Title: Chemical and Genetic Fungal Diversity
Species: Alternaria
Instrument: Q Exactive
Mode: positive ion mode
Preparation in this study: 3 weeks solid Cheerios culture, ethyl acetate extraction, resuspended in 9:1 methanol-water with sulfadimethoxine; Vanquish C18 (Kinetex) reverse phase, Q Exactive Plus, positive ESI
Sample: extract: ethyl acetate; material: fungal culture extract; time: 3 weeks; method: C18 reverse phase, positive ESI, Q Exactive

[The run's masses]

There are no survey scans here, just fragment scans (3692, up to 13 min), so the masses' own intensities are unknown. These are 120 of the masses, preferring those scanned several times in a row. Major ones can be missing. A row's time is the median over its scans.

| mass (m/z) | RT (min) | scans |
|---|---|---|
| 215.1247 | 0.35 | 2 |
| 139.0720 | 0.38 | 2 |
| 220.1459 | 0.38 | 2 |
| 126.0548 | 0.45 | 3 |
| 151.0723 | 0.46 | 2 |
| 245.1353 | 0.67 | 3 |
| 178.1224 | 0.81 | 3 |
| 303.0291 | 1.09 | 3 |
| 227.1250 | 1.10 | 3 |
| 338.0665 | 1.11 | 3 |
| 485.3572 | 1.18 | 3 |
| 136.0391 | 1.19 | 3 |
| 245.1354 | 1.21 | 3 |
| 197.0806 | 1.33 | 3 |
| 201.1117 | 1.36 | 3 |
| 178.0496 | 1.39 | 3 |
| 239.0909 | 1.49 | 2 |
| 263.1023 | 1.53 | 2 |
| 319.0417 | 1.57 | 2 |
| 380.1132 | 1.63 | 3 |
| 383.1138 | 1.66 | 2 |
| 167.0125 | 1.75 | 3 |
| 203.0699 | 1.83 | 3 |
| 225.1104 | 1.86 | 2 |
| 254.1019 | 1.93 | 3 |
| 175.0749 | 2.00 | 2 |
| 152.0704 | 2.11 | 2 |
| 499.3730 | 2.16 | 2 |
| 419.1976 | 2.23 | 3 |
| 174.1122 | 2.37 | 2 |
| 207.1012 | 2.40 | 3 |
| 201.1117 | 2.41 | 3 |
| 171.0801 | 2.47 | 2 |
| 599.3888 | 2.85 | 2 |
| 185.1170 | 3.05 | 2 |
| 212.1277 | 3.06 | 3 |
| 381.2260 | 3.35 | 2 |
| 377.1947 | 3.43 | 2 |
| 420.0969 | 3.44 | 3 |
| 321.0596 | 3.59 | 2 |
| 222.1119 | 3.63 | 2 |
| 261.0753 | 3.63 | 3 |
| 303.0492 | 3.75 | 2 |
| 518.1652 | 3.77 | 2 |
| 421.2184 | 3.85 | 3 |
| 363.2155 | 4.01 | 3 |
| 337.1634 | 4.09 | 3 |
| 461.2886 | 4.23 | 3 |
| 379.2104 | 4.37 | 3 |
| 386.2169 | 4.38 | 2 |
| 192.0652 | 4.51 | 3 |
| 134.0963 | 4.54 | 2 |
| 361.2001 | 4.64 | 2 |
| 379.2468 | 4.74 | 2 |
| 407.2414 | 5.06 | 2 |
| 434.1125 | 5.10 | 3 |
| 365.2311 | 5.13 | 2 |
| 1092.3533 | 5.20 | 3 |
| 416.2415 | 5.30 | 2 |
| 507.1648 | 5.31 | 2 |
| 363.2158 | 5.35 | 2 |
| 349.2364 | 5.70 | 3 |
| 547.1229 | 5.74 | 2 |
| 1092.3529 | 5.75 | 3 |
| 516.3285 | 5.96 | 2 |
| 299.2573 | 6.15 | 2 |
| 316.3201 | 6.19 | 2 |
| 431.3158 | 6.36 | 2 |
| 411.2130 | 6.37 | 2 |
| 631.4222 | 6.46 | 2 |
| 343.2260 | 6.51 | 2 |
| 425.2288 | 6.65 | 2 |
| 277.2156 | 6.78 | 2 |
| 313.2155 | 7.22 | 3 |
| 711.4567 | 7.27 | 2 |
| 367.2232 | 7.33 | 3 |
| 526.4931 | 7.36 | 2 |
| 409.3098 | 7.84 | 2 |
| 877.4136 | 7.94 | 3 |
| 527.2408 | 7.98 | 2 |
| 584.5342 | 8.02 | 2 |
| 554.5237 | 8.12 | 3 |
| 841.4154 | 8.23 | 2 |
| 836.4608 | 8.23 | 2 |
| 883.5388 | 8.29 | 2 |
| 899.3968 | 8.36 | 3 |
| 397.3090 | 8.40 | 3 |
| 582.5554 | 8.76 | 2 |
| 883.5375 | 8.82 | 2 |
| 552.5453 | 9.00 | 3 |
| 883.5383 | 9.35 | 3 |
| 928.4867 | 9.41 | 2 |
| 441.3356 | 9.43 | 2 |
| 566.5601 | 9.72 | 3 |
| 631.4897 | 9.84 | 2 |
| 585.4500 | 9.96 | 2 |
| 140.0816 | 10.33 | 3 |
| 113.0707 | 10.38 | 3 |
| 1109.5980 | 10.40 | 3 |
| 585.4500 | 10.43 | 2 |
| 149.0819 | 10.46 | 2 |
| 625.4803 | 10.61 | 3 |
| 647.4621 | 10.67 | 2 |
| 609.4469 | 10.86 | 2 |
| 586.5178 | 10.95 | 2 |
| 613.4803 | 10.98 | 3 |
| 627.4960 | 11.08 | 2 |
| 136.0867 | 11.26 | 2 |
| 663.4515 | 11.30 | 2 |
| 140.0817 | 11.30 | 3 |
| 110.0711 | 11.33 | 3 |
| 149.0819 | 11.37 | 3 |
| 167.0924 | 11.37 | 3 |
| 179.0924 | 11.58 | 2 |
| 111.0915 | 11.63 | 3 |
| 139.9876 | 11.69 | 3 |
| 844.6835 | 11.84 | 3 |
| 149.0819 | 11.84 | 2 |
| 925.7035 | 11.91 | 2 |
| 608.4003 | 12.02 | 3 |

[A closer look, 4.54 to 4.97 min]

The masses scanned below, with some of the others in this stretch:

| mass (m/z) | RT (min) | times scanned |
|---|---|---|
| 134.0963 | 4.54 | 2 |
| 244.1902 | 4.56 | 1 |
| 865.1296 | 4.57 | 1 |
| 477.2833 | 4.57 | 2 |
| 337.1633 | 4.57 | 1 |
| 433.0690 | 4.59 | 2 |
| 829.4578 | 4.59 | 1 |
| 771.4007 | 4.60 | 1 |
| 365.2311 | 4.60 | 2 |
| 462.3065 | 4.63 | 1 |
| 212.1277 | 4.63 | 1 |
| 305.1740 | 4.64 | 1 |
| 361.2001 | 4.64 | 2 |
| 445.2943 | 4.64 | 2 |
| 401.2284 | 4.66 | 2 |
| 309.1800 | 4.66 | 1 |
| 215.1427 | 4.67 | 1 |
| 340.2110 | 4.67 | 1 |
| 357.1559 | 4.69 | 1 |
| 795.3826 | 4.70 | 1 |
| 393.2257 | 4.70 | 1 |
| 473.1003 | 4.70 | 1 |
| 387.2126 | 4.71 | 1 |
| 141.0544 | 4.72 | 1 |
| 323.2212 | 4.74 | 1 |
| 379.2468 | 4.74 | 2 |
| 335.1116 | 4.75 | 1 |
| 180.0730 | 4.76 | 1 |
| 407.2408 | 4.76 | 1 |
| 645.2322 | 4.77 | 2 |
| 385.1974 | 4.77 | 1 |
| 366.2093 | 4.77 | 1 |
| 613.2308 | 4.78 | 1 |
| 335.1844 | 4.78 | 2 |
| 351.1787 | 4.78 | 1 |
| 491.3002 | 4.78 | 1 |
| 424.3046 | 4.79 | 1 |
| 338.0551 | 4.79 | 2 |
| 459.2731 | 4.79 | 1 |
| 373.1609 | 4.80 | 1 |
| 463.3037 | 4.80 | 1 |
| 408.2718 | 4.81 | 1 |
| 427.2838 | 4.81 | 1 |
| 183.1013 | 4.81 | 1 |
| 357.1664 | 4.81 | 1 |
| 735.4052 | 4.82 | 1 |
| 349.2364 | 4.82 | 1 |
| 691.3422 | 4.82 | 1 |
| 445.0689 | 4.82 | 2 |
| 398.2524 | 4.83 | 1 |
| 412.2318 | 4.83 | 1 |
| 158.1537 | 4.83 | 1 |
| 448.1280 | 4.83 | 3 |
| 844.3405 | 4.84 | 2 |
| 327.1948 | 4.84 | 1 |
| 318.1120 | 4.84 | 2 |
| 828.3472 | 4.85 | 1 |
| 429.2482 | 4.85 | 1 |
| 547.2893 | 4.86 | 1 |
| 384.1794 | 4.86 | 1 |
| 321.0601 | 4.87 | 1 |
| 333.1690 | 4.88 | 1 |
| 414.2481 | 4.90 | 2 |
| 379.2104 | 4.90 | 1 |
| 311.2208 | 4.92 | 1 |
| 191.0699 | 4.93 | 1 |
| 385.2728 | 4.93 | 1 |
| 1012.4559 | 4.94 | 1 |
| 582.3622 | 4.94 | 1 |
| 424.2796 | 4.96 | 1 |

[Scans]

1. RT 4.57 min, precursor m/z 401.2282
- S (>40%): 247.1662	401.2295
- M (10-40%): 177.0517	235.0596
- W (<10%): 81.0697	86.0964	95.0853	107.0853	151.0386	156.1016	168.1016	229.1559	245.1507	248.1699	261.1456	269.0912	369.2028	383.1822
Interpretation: Ion C22H34NaO5+, likely [M+Na]+ of C22H34O5; structure open.
Peak formulas, by exact mass: 81.0697 = C6H9+; 107.0853 = C8H11+; 151.0386 = C8H7O3+; 177.0517 = C8H10NaO3+; 229.1559 = C14H22NaO+; 245.1507 = C14H22NaO2+; 247.1662 = C14H24NaO2+; 261.1456 = C14H22NaO3+; 369.2028 = C21H30NaO4+ loss of CH4O; 401.2295 = precursor

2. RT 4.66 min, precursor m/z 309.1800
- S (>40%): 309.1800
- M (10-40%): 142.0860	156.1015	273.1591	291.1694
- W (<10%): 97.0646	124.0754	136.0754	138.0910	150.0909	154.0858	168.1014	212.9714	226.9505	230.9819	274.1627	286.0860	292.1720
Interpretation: Tentative composition C16H25N2O4+.
Peak formulas, by exact mass: 97.0646 = C6H9O+; 124.0754 = C7H10NO+; 136.0754 = C8H10NO+; 138.0910 = C8H12NO+; 142.0860 = C7H12NO2+; 150.0909 = C9H12NO+; 154.0858 = C8H12NO2+; 156.1015 = C8H14NO2+; 168.1014 = C9H14NO2+; 273.1591 = C16H21N2O2+ loss of 2 H2O; 291.1694 = C16H23N2O3+ loss of H2O; 309.1800 = precursor

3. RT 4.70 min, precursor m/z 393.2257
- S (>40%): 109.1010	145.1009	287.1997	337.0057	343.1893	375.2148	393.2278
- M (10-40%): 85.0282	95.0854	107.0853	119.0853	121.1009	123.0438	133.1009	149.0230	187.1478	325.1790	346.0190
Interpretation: Tentative composition C22H33O6+.
Peak formulas, by exact mass: 85.0282 = C4H5O2+; 95.0854 = C7H11+; 107.0853 = C8H11+; 109.1010 = C8H13+; 119.0853 = C9H11+; 123.0438 = C7H7O2+; 133.1009 = C10H13+; 145.1009 = C11H13+; 149.0230 = C8H5O3+; 187.1478 = C14H19+; 287.1997 = C19H27O2+; 325.1790 = C21H25O3+; 343.1893 = C21H27O4+; 375.2148 = C22H31O5+ loss of H2O; 393.2278 = precursor

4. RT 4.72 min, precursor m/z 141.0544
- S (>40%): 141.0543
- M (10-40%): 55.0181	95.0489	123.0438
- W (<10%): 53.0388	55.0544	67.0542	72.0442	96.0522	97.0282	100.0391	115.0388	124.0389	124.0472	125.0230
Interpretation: Ion formula C7H9O3+; adduct and structure open.
Peak formulas, by exact mass: 55.0181 = C3H3O+ loss of C4H6O2; 67.0542 = C5H7+ loss of C2H2O3; 95.0489 = C6H7O+ loss of CH2O2; 97.0282 = C5H5O2+ loss of C2H4O; 115.0388 = C5H7O3+ loss of C2H2; 123.0438 = C7H7O2+ loss of H2O; 125.0230 = C6H5O3+ loss of CH4; 141.0543 = precursor

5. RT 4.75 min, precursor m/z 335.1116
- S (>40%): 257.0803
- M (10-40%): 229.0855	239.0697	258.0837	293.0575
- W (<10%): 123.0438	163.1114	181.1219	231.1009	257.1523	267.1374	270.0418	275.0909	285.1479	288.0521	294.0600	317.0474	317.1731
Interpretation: Ion C17H19O7+, likely [M+H]+ of C17H18O7; structure open.
Peak formulas, by exact mass: 123.0438 = C7H7O2+; 163.1114 = C11H15O+; 229.0855 = C14H13O3+; 231.1009 = C14H15O3+; 239.0697 = C15H11O3+; 257.0803 = C15H13O4+ loss of C2H6O3; 275.0909 = C15H15O5+ loss of C2H4O2

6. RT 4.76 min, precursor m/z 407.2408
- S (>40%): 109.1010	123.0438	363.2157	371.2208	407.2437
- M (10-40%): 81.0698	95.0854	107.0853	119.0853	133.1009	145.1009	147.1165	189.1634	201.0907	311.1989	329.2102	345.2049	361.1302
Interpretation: Ion C23H35O6+, likely [M+H]+ of C23H34O6; structure open.
Peak formulas, by exact mass: 81.0698 = C6H9+; 95.0854 = C7H11+; 107.0853 = C8H11+; 109.1010 = C8H13+; 119.0853 = C9H11+; 123.0438 = C7H7O2+; 133.1009 = C10H13+; 145.1009 = C11H13+; 147.1165 = C11H15+; 189.1634 = C14H21+; 201.0907 = C13H13O2+; 311.1989 = C21H27O2+; 329.2102 = C21H29O3+ loss of C2H6O3; 345.2049 = C21H29O4+ loss of C2H6O2; 363.2157 = C21H31O5+ loss of C2H4O; 371.2208 = C23H31O4+ loss of 2 H2O; 407.2437 = precursor

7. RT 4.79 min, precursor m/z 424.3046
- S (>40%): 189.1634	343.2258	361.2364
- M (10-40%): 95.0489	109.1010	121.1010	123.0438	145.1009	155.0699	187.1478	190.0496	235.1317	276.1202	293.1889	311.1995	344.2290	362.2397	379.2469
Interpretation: Ion C24H42NO5+, likely [M+NH4]+ of C24H38O5; structure open. Likely class: Prenol lipids.
Peak formulas, by exact mass: 95.0489 = C6H7O+; 109.1010 = C8H13+; 123.0438 = C7H7O2+; 145.1009 = C11H13+; 155.0699 = C8H11O3+; 187.1478 = C14H19+; 189.1634 = C14H21+; 190.0496 = C10H8NO3+; 235.1317 = C14H19O3+; 293.1889 = C21H25O+; 311.1995 = C21H27O2+; 343.2258 = C22H31O3+; 361.2364 = C22H33O4+; 379.2469 = C22H35O5+ loss of C2H7N

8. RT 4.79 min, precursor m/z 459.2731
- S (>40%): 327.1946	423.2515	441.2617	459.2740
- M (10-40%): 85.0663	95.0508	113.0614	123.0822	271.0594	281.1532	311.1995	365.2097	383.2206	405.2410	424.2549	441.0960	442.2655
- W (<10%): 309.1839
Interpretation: Ion formula C27H39O6+; adduct and structure open. Likely class: Steroids and steroid derivatives.
Peak formulas, by exact mass: 281.1532 = C19H21O2+; 309.1839 = C21H25O2+; 311.1995 = C21H27O2+; 327.1946 = C21H27O3+; 365.2097 = C24H29O3+; 383.2206 = C24H31O4+ loss of C3H8O2; 405.2410 = C27H33O3+ loss of 3 H2O; 423.2515 = C27H35O4+ loss of 2 H2O; 441.2617 = C27H37O5+ loss of H2O; 459.2740 = precursor

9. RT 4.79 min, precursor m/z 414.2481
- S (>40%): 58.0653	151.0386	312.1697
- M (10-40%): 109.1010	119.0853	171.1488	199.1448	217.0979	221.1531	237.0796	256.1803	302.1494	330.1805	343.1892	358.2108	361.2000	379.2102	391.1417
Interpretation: Ion formula C21H36NO7+; adduct and structure open.
Peak formulas, by exact mass: 109.1010 = C8H13+; 119.0853 = C9H11+; 151.0386 = C8H7O3+; 221.1531 = C14H21O2+; 343.1892 = C21H27O4+; 361.2000 = C21H29O5+ loss of 2 H2O + NH3; 379.2102 = C21H31O6+ loss of H2O + NH3

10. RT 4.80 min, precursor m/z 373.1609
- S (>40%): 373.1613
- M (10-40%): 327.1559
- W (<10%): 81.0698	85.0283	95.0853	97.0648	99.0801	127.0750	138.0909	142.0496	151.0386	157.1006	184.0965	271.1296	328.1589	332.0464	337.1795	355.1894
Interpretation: Ion C19H26NaO6+, likely [M+Na]+ of C19H26O6; structure open.
Peak formulas, by exact mass: 127.0750 = C7H11O2+; 327.1559 = C18H24NaO4+ loss of CH2O2; 373.1613 = precursor

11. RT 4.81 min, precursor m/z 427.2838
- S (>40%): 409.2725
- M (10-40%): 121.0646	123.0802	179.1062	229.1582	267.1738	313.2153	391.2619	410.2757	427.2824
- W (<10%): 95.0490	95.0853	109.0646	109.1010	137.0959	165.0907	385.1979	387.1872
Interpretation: Ion formula C27H39O4+; adduct and structure open.
Peak formulas, by exact mass: 95.0490 = C6H7O+; 95.0853 = C7H11+; 109.0646 = C7H9O+; 109.1010 = C8H13+; 121.0646 = C8H9O+; 123.0802 = C8H11O+; 137.0959 = C9H13O+; 165.0907 = C10H13O2+; 179.1062 = C11H15O2+; 229.1582 = C16H21O+; 267.1738 = C19H23O+; 313.2153 = C21H29O2+; 391.2619 = C27H35O2+ loss of 2 H2O; 409.2725 = C27H37O3+ loss of H2O; 427.2824 = precursor

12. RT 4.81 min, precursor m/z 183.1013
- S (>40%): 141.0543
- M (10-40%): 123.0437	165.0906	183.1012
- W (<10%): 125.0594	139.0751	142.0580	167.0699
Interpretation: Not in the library, but it fragments like 2-Methyl-5-(prop-1-en-2-yl)cyclohex-3-enone (C=C(C)C1C=CC(C)C(=O)C1) offset by +31.9898 = +O2. So [M+H]+ of C10H14O3. Probably two more oxygens; the site is not known. The scaffold is a hypothesis.
Peak formulas, by exact mass: 123.0437 = C7H7O2+ loss of C3H8O; 125.0594 = C7H9O2+ loss of C3H6O; 139.0751 = C8H11O2+ loss of C2H4O; 141.0543 = C7H9O3+ loss of C3H6; 165.0906 = C10H13O2+ loss of H2O; 183.1012 = precursor

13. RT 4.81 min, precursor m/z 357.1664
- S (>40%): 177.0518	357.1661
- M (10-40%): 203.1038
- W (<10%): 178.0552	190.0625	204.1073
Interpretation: Ion C19H26NaO5+, likely [M+Na]+ of C19H26O5; structure open.
Peak formulas, by exact mass: 177.0518 = C8H10NaO3+; 203.1038 = C11H16NaO2+; 357.1661 = precursor

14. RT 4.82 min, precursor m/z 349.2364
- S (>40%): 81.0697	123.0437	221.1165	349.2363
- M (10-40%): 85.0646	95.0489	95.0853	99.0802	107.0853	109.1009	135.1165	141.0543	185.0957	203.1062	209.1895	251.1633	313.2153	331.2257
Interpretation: Ion formula C21H33O4+; adduct and structure open. Likely class: Prenol lipids.
Peak formulas, by exact mass: 81.0697 = C6H9+; 85.0646 = C5H9O+; 95.0489 = C6H7O+; 95.0853 = C7H11+; 99.0802 = C6H11O+; 107.0853 = C8H11+; 109.1009 = C8H13+; 123.0437 = C7H7O2+; 135.1165 = C10H15+; 141.0543 = C7H9O3+; 185.0957 = C13H13O+; 203.1062 = C13H15O2+; 209.1895 = C14H25O+; 221.1165 = C13H17O3+; 251.1633 = C15H23O3+ loss of C6H10O; 313.2153 = C21H29O2+ loss of 2 H2O; 331.2257 = C21H31O3+ loss of H2O; 349.2363 = precursor

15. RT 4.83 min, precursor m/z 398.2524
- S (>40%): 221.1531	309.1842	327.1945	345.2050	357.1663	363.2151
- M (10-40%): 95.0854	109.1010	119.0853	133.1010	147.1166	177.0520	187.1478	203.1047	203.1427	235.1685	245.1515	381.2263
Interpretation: Ion C21H36NO6+, likely [M+NH4]+ of C21H32O6; structure open.
Peak formulas, by exact mass: 95.0854 = C7H11+; 109.1010 = C8H13+; 119.0853 = C9H11+; 133.1010 = C10H13+; 147.1166 = C11H15+; 187.1478 = C14H19+; 203.1427 = C14H19O+; 221.1531 = C14H21O2+; 235.1685 = C15H23O2+; 309.1842 = C21H25O2+; 327.1945 = C21H27O3+; 345.2050 = C21H29O4+ loss of 2 H2O + NH3; 363.2151 = C21H31O5+ loss of H2O + NH3; 381.2263 = C21H33O6+ loss of NH3

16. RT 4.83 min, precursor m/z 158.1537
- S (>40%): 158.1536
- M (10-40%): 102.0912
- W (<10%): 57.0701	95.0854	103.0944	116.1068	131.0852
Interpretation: Ion C9H20NO+, likely [M+H]+ of C9H19NO; structure open.
Peak formulas, by exact mass: 57.0701 = C4H9+; 102.0912 = C5H12NO+ loss of C4H8; 158.1536 = precursor

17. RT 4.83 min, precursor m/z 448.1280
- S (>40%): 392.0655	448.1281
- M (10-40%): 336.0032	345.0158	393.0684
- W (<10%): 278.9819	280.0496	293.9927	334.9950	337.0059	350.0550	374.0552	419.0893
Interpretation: Likely metal adduct ion.

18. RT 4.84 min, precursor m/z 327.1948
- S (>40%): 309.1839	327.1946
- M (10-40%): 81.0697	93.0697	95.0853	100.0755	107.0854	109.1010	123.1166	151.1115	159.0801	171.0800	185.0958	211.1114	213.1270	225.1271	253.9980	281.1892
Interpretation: Ion formula C21H27O3+; adduct and structure open.
Peak formulas, by exact mass: 81.0697 = C6H9+; 93.0697 = C7H9+; 95.0853 = C7H11+; 107.0854 = C8H11+; 109.1010 = C8H13+; 123.1166 = C9H15+; 151.1115 = C10H15O+; 159.0801 = C11H11O+; 171.0800 = C12H11O+; 185.0958 = C13H13O+; 211.1114 = C15H15O+; 213.1270 = C15H17O+; 225.1271 = C16H17O+; 281.1892 = C20H25O+ loss of CH2O2; 309.1839 = C21H25O2+ loss of H2O; 327.1946 = precursor

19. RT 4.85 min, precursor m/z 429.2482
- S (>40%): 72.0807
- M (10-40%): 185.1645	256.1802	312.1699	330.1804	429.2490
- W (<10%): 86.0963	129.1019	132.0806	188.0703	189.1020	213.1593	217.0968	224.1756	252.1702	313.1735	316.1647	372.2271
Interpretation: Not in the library, but it fragments like Tentoxin (CC(C)CC1NC(=O)C(C)N(C)C(=O)CNC(=O)C(=Cc2ccccc2)N(C)C1=O) offset by +14.0157 = +CH2. Ion C23H33N4O4+, neutral C23H32N4O4. The formula is firmer than the structure.
Peak formulas, by exact mass: 72.0807 = C4H10N+; 86.0963 = C5H12N+; 129.1019 = C6H13N2O+; 132.0806 = C9H10N+; 185.1645 = C10H21N2O+; 188.0703 = C11H10NO2+; 189.1020 = C11H13N2O+; 213.1593 = C11H21N2O2+; 217.0968 = C12H13N2O2+; 224.1756 = C12H22N3O+; 252.1702 = C13H22N3O2+; 256.1802 = C16H22N3+; 312.1699 = C18H22N3O2+; 316.1647 = C17H22N3O3+; 330.1804 = C18H24N3O3+ loss of C5H9NO; 372.2271 = C21H30N3O3+ loss of C2H3NO; 429.2490 = precursor

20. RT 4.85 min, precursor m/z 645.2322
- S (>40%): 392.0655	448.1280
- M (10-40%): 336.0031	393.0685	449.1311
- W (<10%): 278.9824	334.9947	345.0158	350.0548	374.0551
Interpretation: Tentative composition C33H39O13+. What was isolated is the M+2 isotope of that ion.

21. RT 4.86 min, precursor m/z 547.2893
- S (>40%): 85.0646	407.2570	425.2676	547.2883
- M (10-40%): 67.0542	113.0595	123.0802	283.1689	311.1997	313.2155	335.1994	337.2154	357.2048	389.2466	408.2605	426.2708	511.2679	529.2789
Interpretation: Tentative composition C30H43O9+.
Peak formulas, by exact mass: 67.0542 = C5H7+; 85.0646 = C5H9O+; 113.0595 = C6H9O2+; 123.0802 = C8H11O+; 283.1689 = C19H23O2+; 311.1997 = C21H27O2+; 313.2155 = C21H29O2+; 335.1994 = C23H27O2+; 337.2154 = C23H29O2+; 357.2048 = C22H29O4+; 389.2466 = C27H33O2+; 407.2570 = C27H35O3+; 425.2676 = C27H37O4+; 511.2679 = C30H39O7+ loss of 2 H2O; 529.2789 = C30H41O8+ loss of H2O; 547.2883 = precursor

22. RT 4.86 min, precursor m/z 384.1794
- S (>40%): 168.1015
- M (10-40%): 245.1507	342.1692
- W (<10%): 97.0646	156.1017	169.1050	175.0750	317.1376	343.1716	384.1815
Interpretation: Tentative composition C22H26NO5+. This ion alone may not settle the call.
Peak formulas, by exact mass: 168.1015 = C9H14NO2+; 175.0750 = C11H11O2+; 317.1376 = C18H21O5+ loss of C4H5N; 342.1692 = C20H24NO4+ loss of C2H2O; 384.1815 = precursor

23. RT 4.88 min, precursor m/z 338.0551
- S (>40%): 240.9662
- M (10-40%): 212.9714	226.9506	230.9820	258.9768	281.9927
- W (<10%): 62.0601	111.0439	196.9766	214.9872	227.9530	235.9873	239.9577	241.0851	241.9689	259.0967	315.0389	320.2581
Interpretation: Likely inorganic or metal-containing ion.

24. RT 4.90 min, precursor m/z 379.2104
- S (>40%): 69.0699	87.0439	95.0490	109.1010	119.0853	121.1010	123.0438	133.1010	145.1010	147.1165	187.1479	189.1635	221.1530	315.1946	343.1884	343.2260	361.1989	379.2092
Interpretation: Ion formula C21H31O6+; adduct and structure open.
Peak formulas, by exact mass: 69.0699 = C5H9+; 87.0439 = C4H7O2+; 95.0490 = C6H7O+; 109.1010 = C8H13+; 119.0853 = C9H11+; 123.0438 = C7H7O2+; 133.1010 = C10H13+; 145.1010 = C11H13+; 147.1165 = C11H15+; 187.1479 = C14H19+; 189.1635 = C14H21+; 221.1530 = C14H21O2+; 315.1946 = C20H27O3+ loss of CH2O2 + H2O; 379.2092 = precursor

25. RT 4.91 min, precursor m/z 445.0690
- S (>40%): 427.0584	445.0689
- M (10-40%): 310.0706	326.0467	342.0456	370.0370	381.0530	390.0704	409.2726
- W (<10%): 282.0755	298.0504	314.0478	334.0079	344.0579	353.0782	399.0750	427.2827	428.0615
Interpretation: Tentative composition C20H17N2O8S+. This scan alone may not settle the call.
Peak formulas, by exact mass: 282.0755 = C16H12NO4+; 310.0706 = C17H12NO5+; 314.0478 = C16H12NO4S+; 326.0467 = C17H12NO4S+; 344.0579 = C17H14NO5S+; 370.0370 = C18H12NO6S+ loss of C2H5NO2; 381.0530 = C19H13N2O5S+ loss of CH2O2 + H2O; 427.0584 = C20H15N2O7S+ loss of H2O; 445.0689 = precursor

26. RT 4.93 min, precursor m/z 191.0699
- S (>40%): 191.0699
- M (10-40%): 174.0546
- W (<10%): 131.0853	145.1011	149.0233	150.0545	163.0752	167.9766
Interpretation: Ion formula C11H11O3+; adduct and structure open. This scan alone may not settle the call.

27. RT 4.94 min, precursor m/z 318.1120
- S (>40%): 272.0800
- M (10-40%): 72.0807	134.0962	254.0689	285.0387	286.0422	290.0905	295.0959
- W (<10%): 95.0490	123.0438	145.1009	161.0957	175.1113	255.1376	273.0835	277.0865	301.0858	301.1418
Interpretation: Small ions: 134.0962 C9H12N+, 95.0490 C6H7O+, 72.0807 C4H10N+. No confident formula. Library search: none.

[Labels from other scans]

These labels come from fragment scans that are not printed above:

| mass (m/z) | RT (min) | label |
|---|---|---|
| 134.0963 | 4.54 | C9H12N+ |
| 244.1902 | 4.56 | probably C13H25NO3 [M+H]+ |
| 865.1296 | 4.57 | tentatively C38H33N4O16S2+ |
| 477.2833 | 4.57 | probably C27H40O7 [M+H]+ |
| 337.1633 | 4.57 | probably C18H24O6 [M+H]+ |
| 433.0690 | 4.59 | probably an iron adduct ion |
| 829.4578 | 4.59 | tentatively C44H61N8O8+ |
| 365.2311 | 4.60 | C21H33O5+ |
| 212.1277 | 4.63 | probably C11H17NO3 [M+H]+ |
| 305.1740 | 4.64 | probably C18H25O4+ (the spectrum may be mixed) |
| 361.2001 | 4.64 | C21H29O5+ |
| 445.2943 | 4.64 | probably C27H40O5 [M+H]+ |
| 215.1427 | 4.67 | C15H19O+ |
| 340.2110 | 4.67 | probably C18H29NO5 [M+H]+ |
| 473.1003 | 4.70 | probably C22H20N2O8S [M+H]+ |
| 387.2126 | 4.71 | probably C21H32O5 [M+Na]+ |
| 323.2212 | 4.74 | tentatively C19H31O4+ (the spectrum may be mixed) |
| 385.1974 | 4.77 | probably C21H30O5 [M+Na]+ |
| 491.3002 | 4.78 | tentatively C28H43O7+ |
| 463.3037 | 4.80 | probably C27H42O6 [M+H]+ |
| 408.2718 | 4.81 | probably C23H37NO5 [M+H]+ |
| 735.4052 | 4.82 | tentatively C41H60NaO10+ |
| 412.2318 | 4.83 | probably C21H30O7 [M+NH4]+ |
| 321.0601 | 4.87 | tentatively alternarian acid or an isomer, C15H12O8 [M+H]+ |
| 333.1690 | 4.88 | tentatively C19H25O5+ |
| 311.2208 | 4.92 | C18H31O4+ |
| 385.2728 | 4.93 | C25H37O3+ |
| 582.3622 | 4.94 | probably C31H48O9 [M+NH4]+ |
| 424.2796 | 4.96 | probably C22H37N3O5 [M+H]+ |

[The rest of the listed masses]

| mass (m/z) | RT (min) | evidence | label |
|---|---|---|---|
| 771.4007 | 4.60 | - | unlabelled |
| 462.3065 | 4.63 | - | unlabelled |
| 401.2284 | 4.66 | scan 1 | probably C22H34O5 [M+Na]+ |
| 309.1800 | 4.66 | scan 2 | tentatively C16H25N2O4+ |
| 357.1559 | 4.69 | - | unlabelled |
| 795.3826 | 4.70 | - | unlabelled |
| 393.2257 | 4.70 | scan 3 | tentatively C22H33O6+ |
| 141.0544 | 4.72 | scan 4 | C7H9O3+ |
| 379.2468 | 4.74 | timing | probably [M+H]+ of the molecule that gives 401.2284 (C22H34O5) |
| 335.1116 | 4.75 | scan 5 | probably C17H18O7 [M+H]+ |
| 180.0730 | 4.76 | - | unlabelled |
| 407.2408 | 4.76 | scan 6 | probably C23H34O6 [M+H]+ |
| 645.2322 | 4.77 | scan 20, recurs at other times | perhaps an isotope peak of C33H39O13+ (perhaps background, or a peak's tail) |
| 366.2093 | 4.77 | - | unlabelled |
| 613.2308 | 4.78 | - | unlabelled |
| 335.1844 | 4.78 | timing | probably [M+H]+ of the molecule that gives 357.1664 (C19H26O5) |
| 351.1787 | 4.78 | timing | probably [M+H]+ of the molecule that gives 373.1609 (C19H26O6) |
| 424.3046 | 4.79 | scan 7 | probably C24H38O5 [M+NH4]+ |
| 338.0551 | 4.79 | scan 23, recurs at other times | probably an inorganic or metal-containing ion (perhaps background, or a peak's tail) |
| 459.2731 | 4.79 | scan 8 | C27H39O6+ |
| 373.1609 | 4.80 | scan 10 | probably C19H26O6 [M+Na]+ |
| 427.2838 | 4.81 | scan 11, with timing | probably [M+H-2H2O]+ of the molecule that gives 463.3037 (C27H42O6) |
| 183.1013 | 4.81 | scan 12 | probably C10H14O3 [M+H]+ |
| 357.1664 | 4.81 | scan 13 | probably C19H26O5 [M+Na]+ |
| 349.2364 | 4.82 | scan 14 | C21H33O4+ |
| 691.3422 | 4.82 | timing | probably [2M+Na]+ of the molecule that gives 357.1664 (C19H26O5) |
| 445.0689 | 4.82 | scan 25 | tentatively C20H17N2O8S+ |
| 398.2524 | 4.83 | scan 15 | probably C21H32O6 [M+NH4]+ |
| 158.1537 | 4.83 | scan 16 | probably C9H19NO [M+H]+ |
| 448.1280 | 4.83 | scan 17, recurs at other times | probably a metal adduct ion (perhaps background, or a peak's tail) |
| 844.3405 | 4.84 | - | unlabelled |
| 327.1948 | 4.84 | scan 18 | C21H27O3+ |
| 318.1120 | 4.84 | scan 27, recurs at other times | unlabelled (perhaps background, or a peak's tail) |
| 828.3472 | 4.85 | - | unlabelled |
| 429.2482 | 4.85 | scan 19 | C23H33N4O4+ |
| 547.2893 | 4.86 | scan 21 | tentatively C30H43O9+ |
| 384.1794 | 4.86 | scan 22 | tentatively C22H26NO5+ |
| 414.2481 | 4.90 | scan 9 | C21H36NO7+ |
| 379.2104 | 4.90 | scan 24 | C21H31O6+ |
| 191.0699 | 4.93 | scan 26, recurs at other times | probably C11H11O3+ (perhaps background, or a peak's tail) |
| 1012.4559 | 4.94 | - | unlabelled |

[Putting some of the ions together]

- At 4.66 min, 2 masses probably come from one molecule, C22H34O5: 401.2284 [M+Na]+ and 379.2468 [M+H]+.
- At 4.80 min, 2 masses probably come from one molecule, C19H26O6: 373.1609 [M+Na]+ and 351.1787 [M+H]+.
- At 4.80 min, 2 masses probably come from one molecule, C27H42O6: 463.3037 [M+H]+ and 427.2838 [M+H-2H2O]+.
- At 4.81 min, 3 masses probably come from one molecule, C19H26O5: 357.1664 [M+Na]+, 335.1844 [M+H]+ and 691.3422 [2M+Na]+.